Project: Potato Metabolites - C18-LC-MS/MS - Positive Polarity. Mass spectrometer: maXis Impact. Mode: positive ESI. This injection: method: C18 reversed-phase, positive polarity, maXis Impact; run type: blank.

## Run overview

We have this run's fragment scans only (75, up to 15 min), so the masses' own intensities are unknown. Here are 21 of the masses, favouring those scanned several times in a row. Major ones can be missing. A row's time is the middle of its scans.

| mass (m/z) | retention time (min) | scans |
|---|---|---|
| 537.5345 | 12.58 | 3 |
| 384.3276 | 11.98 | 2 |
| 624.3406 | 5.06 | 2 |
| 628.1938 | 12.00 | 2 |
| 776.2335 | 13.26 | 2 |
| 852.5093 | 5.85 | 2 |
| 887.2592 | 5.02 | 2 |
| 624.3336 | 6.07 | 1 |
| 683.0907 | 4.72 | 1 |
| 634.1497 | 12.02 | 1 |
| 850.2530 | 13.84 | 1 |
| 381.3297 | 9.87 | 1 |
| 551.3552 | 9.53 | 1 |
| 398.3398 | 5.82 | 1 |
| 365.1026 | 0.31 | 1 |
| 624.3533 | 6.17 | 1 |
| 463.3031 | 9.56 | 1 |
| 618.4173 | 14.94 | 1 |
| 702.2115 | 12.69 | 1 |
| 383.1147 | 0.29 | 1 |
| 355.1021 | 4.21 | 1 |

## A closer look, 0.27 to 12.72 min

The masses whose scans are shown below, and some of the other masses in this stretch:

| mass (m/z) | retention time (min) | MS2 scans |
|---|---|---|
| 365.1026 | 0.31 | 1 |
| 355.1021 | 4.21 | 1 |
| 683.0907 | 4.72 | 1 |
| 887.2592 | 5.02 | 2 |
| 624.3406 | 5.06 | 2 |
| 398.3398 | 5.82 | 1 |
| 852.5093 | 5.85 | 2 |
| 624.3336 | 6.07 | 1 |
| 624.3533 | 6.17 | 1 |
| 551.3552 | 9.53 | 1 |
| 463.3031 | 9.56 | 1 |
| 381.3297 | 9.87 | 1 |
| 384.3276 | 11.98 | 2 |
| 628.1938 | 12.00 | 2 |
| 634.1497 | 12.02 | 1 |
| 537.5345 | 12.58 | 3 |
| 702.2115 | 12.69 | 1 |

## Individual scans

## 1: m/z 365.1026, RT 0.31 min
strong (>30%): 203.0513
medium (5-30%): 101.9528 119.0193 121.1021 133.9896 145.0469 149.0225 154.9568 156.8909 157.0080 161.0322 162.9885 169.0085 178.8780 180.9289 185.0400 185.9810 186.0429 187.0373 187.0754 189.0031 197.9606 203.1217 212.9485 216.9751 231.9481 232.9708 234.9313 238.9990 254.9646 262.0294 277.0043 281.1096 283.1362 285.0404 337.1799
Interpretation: Losses from the precursor: C6H10O5 to 203.0513, C6H12O6 to 185.0400. Small ions: 121.1021 C9H13+. Formula: undetermined. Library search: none.

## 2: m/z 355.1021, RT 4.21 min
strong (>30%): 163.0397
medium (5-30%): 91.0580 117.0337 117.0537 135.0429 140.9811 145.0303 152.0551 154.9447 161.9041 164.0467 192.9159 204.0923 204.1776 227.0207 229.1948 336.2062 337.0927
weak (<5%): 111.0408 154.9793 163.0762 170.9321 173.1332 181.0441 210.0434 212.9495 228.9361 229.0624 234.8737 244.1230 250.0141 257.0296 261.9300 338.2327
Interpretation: C16H19O9+; most likely C16H18O9 as [M+H]+. No structure assigned. Class: Cinnamic acids and derivatives.
Peaks:
- 337.0927 C16H17O8+ loss of H2O
- 257.0296 C10H9O8+ loss of C6H10O
- 164.0467 C9H8O3+•
- 163.0762 C10H11O2+ loss of C6H8O7
- 163.0397 C9H7O3+ loss of C7H12O6
- 135.0429 C8H7O2+
- 117.0537 C5H9O3+
- 117.0337 C8H5O+

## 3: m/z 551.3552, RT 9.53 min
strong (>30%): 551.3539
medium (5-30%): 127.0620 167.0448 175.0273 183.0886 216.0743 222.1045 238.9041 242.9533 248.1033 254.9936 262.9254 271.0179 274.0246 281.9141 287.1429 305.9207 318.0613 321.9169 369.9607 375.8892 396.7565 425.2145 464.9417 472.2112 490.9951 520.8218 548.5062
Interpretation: Ion formula probably C29H52NaO8+. This ion alone may not settle the call.

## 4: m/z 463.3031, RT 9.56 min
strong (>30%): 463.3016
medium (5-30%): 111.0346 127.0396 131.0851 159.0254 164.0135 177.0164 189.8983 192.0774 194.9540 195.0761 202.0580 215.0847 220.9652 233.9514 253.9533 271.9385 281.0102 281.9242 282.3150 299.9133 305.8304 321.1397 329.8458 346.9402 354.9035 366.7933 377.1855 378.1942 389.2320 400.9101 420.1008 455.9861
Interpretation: Ion formula probably C25H44NaO6+. This ion alone may not settle the call.

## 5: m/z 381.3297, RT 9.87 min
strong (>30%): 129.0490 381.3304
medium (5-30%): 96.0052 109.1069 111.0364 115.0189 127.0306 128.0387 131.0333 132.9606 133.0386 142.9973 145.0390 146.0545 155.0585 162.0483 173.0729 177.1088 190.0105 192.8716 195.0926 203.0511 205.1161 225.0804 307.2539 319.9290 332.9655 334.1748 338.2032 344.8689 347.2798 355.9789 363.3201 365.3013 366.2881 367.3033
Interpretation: Losses from the precursor: H2O to 363.3201. Small ions: 142.9973 C5H3O5+. Formula: undetermined. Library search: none.

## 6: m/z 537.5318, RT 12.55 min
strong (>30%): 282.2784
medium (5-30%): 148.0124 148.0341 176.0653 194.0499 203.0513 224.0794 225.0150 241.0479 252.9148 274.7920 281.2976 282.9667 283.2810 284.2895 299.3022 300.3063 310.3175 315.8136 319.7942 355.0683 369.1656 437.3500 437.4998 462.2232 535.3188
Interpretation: C34H69N2O2+; most likely C34H68N2O2 as [M+H]+. No structure assigned. A better scan would help confirm this.
Peaks:
- 282.2784 C18H36NO+
Structure candidates for C34H68N2O2 [M+H]+, most likely first:
- N-[2-(hexadecanoylamino)ethyl]hexadecanamide, CCCCCCCCCCCCCCCC(=O)NCCNC(=O)CCCCCCCCCCCCCCC (0.23)
- 2-hexyl-N-[2-(2-hexyldecanoylamino)ethyl]decanamide, CCCCCCCCC(CCCCCC)C(=O)NCCNC(=O)C(CCCCCC)CCCCCCCC (0.05)
- not listed (0.72)

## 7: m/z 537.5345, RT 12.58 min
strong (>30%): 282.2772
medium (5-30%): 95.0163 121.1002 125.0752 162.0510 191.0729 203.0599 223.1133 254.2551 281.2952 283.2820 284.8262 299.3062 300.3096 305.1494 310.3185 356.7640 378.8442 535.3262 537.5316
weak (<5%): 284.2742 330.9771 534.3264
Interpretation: C34H69N2O2+; most likely C34H68N2O2 as [M+H]+. No structure assigned. A better scan would help confirm this.
Peaks:
- 537.5316 precursor
- 299.3062 C18H39N2O+
- 282.2772 C18H36NO+
- 281.2952 C18H37N2+
- 121.1002 C9H13+
Structure candidates for C34H68N2O2 [M+H]+, most likely first:
- N-[2-(hexadecanoylamino)ethyl]hexadecanamide, CCCCCCCCCCCCCCCC(=O)NCCNC(=O)CCCCCCCCCCCCCCC (0.23)
- 2-hexyl-N-[2-(2-hexyldecanoylamino)ethyl]decanamide, CCCCCCCCC(CCCCCC)C(=O)NCCNC(=O)C(CCCCCC)CCCCCCCC (0.04)
- not listed (0.73)

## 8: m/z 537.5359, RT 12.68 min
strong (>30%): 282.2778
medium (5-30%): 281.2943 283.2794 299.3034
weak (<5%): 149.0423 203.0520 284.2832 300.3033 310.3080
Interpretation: [M+H]+ of C34H68N2O2; a weak lead is N-[2-(hexadecanoylamino)ethyl]hexadecanamide, CCCCCCCCCCCCCCCC(=O)NCCNC(=O)CCCCCCCCCCCCCCC or something close to it. Class: Fatty Acyls.
Peaks:
- 299.3034 C18H39N2O+
- 282.2778 C18H36NO+
- 281.2943 C18H37N2+

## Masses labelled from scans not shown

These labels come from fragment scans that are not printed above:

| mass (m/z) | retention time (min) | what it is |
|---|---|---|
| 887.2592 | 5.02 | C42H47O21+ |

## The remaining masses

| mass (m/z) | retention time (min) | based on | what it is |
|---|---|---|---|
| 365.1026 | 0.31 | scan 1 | unlabelled |
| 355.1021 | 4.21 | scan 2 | probably C16H18O9 [M+H]+ |
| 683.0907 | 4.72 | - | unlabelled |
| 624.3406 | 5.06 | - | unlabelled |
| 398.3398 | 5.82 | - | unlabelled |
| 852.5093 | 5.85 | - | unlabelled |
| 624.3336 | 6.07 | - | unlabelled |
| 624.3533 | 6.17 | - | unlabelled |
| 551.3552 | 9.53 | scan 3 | tentatively C29H52NaO8+ |
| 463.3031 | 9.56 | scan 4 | tentatively C25H44NaO6+ |
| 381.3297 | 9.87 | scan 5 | unlabelled |
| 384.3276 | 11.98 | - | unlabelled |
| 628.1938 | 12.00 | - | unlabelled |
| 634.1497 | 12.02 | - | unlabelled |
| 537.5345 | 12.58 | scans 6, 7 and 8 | tentatively N-[2-(hexadecanoylamino)ethyl]hexadecanamide or an isomer, C34H68N2O2 [M+H]+, usually a lab contaminant |
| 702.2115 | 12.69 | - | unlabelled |